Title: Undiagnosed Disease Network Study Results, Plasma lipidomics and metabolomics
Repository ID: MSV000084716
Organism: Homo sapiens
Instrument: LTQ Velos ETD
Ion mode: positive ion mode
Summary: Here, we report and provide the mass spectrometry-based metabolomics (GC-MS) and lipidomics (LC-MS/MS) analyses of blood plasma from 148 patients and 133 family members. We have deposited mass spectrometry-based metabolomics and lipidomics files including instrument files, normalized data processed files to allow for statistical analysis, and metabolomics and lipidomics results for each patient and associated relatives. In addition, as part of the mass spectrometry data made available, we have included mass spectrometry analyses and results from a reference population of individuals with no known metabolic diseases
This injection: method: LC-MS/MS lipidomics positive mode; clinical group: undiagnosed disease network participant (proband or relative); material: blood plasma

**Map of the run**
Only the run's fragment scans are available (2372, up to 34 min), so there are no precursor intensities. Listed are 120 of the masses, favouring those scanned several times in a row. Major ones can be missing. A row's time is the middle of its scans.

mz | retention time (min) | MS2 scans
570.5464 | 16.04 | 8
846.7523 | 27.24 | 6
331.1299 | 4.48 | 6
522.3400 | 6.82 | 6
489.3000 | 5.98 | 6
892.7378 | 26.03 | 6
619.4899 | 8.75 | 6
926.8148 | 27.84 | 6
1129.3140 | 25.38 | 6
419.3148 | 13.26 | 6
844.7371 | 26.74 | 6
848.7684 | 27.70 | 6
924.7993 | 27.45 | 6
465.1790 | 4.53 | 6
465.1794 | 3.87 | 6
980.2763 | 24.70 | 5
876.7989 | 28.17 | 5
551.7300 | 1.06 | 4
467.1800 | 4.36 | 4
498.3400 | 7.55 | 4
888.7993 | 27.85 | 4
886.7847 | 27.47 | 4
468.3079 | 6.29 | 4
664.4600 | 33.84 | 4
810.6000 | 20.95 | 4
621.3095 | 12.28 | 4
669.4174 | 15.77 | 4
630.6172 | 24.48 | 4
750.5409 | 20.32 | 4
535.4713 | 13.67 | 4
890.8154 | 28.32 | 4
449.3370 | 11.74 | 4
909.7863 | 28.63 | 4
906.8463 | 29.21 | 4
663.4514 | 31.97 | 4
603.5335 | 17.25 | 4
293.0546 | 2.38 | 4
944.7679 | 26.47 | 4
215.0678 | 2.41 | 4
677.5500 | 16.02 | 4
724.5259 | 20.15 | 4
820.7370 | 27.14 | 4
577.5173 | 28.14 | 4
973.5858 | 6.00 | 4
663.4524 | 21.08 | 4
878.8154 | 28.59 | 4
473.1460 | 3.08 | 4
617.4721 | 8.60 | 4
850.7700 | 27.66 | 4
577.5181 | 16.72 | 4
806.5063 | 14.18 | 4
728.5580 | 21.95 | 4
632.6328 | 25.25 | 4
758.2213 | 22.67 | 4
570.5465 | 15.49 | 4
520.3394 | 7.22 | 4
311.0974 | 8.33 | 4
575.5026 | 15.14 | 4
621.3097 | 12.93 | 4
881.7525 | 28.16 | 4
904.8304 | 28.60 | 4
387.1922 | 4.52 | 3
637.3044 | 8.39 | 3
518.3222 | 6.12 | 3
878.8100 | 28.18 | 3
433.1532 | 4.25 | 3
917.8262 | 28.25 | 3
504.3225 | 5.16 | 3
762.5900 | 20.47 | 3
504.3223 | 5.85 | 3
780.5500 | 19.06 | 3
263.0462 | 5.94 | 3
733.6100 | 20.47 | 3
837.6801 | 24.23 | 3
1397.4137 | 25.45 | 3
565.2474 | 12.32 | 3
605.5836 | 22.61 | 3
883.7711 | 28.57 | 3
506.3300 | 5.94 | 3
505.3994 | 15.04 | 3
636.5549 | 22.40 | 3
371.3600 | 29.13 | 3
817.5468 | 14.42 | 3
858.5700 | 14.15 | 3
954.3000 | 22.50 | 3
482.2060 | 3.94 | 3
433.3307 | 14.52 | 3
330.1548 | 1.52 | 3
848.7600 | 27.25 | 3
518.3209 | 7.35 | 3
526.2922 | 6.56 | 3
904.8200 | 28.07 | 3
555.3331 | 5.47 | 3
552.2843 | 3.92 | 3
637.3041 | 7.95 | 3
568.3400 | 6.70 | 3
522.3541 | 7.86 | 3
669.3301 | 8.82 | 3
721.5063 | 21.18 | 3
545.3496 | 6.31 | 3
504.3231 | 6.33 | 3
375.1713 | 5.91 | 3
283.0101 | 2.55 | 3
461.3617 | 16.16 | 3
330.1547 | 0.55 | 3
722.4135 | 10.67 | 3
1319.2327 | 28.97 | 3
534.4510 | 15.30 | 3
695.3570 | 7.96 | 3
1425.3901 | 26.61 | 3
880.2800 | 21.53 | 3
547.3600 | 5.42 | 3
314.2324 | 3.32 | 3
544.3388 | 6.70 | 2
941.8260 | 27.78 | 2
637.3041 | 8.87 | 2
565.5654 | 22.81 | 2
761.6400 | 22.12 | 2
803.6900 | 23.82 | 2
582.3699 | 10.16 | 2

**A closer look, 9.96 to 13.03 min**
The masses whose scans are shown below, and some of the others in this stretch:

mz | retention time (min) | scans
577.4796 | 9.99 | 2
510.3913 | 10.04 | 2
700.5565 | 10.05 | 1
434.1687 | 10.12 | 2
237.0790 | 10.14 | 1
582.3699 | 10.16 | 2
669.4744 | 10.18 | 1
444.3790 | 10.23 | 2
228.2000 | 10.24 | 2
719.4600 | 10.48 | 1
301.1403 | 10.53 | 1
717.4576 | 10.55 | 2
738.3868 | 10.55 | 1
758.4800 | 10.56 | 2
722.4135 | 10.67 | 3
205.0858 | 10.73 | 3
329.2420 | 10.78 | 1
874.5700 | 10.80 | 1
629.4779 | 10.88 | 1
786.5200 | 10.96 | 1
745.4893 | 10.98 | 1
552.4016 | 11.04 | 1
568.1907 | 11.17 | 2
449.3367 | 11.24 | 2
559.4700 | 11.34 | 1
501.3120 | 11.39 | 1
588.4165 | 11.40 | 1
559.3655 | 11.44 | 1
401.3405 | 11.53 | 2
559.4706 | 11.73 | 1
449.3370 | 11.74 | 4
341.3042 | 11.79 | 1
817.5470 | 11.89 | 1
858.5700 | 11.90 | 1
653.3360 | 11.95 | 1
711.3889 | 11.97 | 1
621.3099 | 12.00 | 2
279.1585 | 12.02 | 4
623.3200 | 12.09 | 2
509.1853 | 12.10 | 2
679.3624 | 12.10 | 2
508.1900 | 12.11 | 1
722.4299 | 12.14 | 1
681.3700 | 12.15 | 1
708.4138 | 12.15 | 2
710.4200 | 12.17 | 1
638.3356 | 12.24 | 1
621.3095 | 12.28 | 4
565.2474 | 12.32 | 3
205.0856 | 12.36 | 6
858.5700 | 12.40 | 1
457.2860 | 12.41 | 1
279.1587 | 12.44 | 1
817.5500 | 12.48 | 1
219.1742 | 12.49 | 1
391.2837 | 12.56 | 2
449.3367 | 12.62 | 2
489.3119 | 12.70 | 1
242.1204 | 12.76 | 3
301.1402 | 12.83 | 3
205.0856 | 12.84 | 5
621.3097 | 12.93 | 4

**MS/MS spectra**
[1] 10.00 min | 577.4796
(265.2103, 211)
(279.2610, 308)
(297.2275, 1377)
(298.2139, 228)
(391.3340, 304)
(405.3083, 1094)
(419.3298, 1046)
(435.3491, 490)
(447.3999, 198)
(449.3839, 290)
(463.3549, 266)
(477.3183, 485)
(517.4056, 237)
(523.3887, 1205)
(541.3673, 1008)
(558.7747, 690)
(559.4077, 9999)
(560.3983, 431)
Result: Best ion formula, uncertain: C36H65O5+. This scan alone may not settle the call. Some main peaks are unassigned, so the spectrum may be mixed.

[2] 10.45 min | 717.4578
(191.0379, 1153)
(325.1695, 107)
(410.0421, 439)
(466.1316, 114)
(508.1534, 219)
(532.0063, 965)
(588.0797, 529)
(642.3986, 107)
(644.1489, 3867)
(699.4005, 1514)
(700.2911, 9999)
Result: Best ion formula, uncertain: C42H61N4O6+. This scan alone may not settle the call. Some main peaks are unassigned, so the spectrum may be mixed.

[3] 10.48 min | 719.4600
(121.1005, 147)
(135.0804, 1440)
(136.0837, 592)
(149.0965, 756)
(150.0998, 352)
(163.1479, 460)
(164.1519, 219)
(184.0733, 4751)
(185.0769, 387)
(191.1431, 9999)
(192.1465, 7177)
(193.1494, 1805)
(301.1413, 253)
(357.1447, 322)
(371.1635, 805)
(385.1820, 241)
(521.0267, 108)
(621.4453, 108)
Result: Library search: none. Formula: undetermined. Low-mass fragments fit 149.0965 C10H13O+, 135.0804 C9H11O+.

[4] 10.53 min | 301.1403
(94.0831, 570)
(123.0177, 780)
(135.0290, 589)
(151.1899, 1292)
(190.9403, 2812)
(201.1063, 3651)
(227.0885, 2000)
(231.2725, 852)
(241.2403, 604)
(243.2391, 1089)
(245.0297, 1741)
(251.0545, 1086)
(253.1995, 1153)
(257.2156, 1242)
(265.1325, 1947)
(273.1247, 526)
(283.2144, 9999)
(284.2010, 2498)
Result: Ion formula C16H22NaO4+; adduct and structure open. This ion alone may not settle the call.

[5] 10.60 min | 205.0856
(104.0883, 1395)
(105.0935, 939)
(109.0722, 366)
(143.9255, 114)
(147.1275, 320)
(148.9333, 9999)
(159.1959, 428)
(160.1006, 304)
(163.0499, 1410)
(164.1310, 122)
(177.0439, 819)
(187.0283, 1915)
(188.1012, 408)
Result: Best ion formula, uncertain: C12H13O3+. This scan alone may not settle the call. Some main peaks are unassigned, so the spectrum may be mixed.

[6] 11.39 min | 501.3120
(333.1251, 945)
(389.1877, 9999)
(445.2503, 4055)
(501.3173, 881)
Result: Likely formula C30H45O4P ([M+H]+, ion C30H46O4P+). Estimated probability 0.78.
Ranked candidates for C30H45O4P [M+H]+:
22% CC1c2cc(C(C)(C)C)cc(C(C)(C)C)c2OP(=O)(O)Oc2c1cc(C(C)(C)C)cc2C(C)(C)C
6% Cc1c(C(C)(C)C)cc(C(C)(C)C)c2c1-c1c(C)c(C(C)(C)C)cc(C(C)(C)C)c1OP(=O)(O)O2
4% CC(C)(C)c1cc2c(c(C(C)(C)C)c1)OP(=O)(O)Oc1c(cc(C(C)(C)C)cc1C(C)(C)C)CC2
68% not listed
Peaks:
501.3173 precursor
445.2503 C26H38O4P+ (C4H8 lost)
389.1877 C22H30O4P+
333.1251 C18H22O4P+

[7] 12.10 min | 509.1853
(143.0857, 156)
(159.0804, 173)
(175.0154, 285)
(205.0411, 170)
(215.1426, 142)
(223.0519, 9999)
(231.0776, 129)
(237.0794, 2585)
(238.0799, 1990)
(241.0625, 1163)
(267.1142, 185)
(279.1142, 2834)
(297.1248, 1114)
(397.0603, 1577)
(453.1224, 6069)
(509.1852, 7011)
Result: Reads as metal adduct ion. Estimated probability 0.66.

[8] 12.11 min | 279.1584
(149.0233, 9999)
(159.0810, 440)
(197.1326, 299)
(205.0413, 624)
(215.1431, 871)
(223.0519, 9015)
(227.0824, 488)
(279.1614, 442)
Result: [M+H]+ of C16H22O4; a weak lead is Dibutyl phthalate, CCCCOC(=O)c1ccccc1C(=O)OCCCC or something close to it. Estimated probability 0.60.
Peaks:
279.1614 precursor
215.1431 C15H19O+ (CH2O2 + H2O lost)
159.0810 C11H11O+
149.0233 C8H5O3+

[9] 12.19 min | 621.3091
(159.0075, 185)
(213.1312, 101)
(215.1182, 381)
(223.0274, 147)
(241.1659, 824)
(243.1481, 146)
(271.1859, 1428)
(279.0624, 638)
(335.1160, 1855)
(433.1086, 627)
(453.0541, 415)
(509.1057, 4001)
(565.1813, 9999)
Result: Ion formula C33H51O7P2+; adduct and structure open. This scan alone may not settle the call. Some main peaks are unassigned, so the spectrum may be mixed.

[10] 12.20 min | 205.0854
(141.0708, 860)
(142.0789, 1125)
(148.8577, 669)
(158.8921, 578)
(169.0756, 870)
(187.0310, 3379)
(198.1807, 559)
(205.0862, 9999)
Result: Best ion formula, uncertain: C12H13O3+. This scan alone may not settle the call.

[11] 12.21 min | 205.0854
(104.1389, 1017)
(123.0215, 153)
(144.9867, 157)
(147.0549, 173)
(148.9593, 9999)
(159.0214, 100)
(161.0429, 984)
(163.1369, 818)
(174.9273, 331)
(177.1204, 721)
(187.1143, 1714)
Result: Best ion formula, uncertain: C12H13O3+. This scan alone may not settle the call. Some main peaks are unassigned, so the spectrum may be mixed.

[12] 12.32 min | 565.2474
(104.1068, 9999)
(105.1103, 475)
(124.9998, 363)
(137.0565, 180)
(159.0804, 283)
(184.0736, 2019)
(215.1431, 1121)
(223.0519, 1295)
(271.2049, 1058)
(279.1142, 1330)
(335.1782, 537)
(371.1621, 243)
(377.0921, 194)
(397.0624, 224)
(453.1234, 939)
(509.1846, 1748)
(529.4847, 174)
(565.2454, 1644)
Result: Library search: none. Formula: undetermined. Mass differences fit C4H8 to 509.1846. Low-mass fragments fit 104.1068 C5H14NO+. Possible markers: 104.1068 (choline).

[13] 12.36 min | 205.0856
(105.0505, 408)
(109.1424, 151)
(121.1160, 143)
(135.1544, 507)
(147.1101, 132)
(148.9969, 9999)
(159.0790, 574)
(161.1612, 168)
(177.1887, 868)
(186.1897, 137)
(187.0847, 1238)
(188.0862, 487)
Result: Best ion formula, uncertain: C12H13O3+. This scan alone may not settle the call. Some main peaks are unassigned, so the spectrum may be mixed.

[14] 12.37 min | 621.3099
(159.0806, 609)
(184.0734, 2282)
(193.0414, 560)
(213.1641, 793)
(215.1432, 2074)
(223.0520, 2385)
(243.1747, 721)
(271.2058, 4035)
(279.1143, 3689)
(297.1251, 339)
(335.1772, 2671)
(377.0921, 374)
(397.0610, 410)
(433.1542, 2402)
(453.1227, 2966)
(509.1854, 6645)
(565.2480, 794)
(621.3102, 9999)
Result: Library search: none. Ranked ion formulas (unconfirmed): C33H51O7P2+, score 0.17. Mass differences fit C4H8 to 565.2480.

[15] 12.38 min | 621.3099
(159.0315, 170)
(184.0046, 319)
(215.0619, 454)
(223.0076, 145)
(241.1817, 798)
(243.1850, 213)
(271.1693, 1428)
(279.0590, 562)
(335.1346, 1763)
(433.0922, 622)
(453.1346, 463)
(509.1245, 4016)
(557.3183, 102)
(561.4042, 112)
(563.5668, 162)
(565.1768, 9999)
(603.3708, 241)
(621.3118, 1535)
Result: Ion formula C33H51O7P2+; adduct and structure open. This scan alone may not settle the call. Some main peaks are unassigned, so the spectrum may be mixed.

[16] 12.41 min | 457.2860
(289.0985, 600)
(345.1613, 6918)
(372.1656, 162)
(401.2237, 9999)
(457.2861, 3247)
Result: Likely formula C28H41O3P ([M+H]+, ion C28H42O3P+). Estimated probability 0.71.
Ranked candidates for C28H41O3P [M+H]+:
27% CC(C)(C)c1cc(C(C)(C)C)c2op(O)oc3c(C(C)(C)C)cc(C(C)(C)C)cc3c2c1
73% not listed
Peaks:
457.2861 precursor
401.2237 C24H34O3P+ (C4H8 lost)
345.1613 C20H26O3P+
289.0985 C16H18O3P+

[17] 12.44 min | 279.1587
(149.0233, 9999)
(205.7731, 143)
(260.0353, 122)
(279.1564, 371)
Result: Likely formula C16H22O4 ([M+H]+, ion C16H23O4+). Estimated probability 0.77. Class: Benzene and substituted derivatives.
Ranked candidates for C16H22O4 [M+H]+:
27% Dibutyl phthalate, CCCCOC(=O)c1ccccc1C(=O)OCCCC
7% Diisobutyl phthalate, CC(C)COC(=O)c1ccccc1C(=O)OCC(C)C
6% Octyl hydrogen phthalate, CCCCCCCCOC(=O)c1ccccc1C(=O)O
60% not listed
Peaks:
279.1564 precursor
149.0233 C8H5O3+

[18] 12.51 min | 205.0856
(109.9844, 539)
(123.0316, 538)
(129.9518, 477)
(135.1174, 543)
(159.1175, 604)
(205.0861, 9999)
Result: Best ion formula, uncertain: C12H13O3+. This scan alone may not settle the call.

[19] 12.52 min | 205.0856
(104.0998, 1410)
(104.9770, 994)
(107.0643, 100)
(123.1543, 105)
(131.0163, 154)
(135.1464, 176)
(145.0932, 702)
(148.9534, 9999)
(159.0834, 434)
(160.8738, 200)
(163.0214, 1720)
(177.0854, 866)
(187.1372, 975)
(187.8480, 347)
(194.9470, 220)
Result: Ion formula C12H13O3+; adduct and structure open. This scan alone may not settle the call. Some main peaks are unassigned, so the spectrum may be mixed.

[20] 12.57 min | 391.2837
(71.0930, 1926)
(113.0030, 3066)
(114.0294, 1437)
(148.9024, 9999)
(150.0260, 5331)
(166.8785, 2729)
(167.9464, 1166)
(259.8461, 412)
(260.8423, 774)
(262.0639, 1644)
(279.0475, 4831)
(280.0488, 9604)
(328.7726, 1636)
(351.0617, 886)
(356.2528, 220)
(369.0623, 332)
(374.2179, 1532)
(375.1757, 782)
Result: Ion formula C24H39O4+; adduct and structure open. This scan alone may not settle the call. Some main peaks are unassigned, so the spectrum may be mixed.

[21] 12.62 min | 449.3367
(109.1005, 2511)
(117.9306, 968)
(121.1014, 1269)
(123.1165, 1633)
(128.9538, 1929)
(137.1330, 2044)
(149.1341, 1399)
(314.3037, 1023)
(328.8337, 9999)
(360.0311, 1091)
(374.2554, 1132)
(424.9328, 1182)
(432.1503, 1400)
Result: Best ion formula, uncertain: C26H45N2O4+. This scan alone may not settle the call.

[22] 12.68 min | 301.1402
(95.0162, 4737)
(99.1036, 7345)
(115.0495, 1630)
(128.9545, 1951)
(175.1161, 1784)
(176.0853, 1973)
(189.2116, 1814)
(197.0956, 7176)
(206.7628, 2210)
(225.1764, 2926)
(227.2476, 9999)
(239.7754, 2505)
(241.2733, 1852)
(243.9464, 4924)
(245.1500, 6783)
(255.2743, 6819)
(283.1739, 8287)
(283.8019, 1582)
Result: Best ion formula, uncertain: C16H22NaO4+. This scan alone may not settle the call.

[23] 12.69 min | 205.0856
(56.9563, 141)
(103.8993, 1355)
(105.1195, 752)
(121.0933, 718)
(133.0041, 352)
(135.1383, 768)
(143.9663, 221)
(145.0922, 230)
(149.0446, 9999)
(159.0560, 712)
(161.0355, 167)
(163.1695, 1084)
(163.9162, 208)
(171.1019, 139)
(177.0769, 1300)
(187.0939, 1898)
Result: Best ion formula, uncertain: C12H13O3+. This scan alone may not settle the call. Some main peaks are unassigned, so the spectrum may be mixed.

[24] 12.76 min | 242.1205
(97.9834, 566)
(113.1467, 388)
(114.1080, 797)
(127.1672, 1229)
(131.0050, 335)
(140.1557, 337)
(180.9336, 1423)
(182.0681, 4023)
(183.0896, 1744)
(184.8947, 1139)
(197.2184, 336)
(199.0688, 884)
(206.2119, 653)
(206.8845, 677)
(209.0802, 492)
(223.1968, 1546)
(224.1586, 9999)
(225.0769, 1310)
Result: Best ion formula, uncertain: C12H20NO2S+. This scan alone may not settle the call. Some main peaks are unassigned, so the spectrum may be mixed.

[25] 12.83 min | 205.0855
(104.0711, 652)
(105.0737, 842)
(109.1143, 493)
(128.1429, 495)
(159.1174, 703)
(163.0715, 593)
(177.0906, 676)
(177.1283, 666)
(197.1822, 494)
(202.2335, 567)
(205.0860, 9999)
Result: Best ion formula, uncertain: C12H13O3+. This scan alone may not settle the call.

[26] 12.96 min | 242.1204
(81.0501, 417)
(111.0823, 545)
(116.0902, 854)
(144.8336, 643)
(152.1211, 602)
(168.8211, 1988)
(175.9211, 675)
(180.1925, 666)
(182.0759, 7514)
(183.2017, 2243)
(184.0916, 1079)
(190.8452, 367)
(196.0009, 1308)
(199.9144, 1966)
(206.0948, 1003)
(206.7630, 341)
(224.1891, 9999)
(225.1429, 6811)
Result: Best ion formula, uncertain: C12H20NO2S+. This scan alone may not settle the call. Some main peaks are unassigned, so the spectrum may be mixed.

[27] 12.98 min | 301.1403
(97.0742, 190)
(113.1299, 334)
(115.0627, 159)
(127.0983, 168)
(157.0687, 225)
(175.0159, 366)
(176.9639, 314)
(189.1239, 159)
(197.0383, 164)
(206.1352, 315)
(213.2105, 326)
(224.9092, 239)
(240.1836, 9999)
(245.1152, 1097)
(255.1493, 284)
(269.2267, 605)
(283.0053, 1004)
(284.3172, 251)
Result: Best ion formula, uncertain: C16H22NaO4+.

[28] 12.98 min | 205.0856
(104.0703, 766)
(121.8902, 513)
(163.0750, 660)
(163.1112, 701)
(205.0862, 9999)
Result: Best ion formula, uncertain: C12H13O3+.

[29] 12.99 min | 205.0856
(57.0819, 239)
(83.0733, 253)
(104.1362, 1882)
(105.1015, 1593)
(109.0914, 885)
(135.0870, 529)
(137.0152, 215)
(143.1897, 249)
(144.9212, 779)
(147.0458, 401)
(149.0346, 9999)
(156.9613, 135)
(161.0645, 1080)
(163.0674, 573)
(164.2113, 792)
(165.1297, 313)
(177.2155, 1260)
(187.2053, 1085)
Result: Best ion formula, uncertain: C12H13O3+. This scan alone may not settle the call. Some main peaks are unassigned, so the spectrum may be mixed.

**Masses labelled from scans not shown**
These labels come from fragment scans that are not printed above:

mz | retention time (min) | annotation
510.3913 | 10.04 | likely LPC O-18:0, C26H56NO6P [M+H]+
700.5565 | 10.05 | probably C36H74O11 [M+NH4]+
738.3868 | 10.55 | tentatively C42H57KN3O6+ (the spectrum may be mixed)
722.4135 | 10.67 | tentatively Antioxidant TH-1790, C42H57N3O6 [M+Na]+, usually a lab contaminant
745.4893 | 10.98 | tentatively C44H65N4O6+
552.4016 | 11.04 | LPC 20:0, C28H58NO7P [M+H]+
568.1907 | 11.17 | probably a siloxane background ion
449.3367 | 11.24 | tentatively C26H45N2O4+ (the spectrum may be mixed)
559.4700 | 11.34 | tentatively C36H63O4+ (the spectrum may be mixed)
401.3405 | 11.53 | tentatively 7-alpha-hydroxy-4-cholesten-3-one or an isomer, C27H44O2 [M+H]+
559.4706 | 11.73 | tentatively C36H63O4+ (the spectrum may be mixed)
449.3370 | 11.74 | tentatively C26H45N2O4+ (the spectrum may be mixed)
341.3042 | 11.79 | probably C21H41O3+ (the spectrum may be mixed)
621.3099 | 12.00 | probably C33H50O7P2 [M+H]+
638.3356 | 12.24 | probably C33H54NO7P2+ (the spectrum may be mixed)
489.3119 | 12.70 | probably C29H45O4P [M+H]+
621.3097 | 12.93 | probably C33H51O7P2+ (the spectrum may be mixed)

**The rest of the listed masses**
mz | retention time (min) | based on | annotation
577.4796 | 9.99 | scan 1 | tentatively C36H65O5+ (the spectrum may be mixed)
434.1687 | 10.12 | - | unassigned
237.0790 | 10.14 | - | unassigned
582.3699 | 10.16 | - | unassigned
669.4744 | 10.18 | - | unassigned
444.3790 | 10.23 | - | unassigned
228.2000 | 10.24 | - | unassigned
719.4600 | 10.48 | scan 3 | unassigned
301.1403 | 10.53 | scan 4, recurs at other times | probably C16H22NaO4+ (perhaps background, or a peak's tail)
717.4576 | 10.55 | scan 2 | tentatively C42H61N4O6+ (the spectrum may be mixed)
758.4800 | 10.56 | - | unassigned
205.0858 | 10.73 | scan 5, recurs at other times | tentatively C12H13O3+ (the spectrum may be mixed) (perhaps background, or a peak's tail)
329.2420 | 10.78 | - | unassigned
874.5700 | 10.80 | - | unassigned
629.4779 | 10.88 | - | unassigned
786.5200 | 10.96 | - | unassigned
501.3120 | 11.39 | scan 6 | probably C30H45O4P [M+H]+
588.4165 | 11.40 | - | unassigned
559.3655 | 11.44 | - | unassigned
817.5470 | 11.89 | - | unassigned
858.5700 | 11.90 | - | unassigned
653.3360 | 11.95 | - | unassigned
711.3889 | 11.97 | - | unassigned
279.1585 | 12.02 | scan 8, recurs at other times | tentatively Dibutyl phthalate or an isomer, C16H22O4 [M+H]+, usually a lab contaminant (perhaps background, or a peak's tail)
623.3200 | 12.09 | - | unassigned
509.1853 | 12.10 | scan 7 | probably a metal adduct ion
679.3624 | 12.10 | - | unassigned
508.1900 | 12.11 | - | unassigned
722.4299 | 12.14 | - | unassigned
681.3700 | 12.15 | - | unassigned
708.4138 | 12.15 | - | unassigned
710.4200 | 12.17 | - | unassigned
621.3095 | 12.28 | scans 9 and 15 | probably C33H51O7P2+ (the spectrum may be mixed)
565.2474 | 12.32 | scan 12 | unassigned
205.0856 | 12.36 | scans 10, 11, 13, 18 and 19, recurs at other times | tentatively C12H13O3+ (perhaps background, or a peak's tail)
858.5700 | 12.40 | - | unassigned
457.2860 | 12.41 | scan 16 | probably C28H41O3P [M+H]+
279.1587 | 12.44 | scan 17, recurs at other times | probably C16H22O4 [M+H]+ (perhaps background, or a peak's tail)
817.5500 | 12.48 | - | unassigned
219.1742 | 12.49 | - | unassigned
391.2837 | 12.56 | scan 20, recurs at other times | probably C24H39O4+ (the spectrum may be mixed) (perhaps background, or a peak's tail)
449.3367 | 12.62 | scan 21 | tentatively C26H45N2O4+
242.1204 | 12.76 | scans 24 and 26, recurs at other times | tentatively C12H20NO2S+ (the spectrum may be mixed) (perhaps background, or a peak's tail)
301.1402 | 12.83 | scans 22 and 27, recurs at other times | tentatively C16H22NaO4+ (perhaps background, or a peak's tail)
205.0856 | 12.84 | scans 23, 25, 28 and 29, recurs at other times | tentatively C12H13O3+ (the spectrum may be mixed) (perhaps background, or a peak's tail)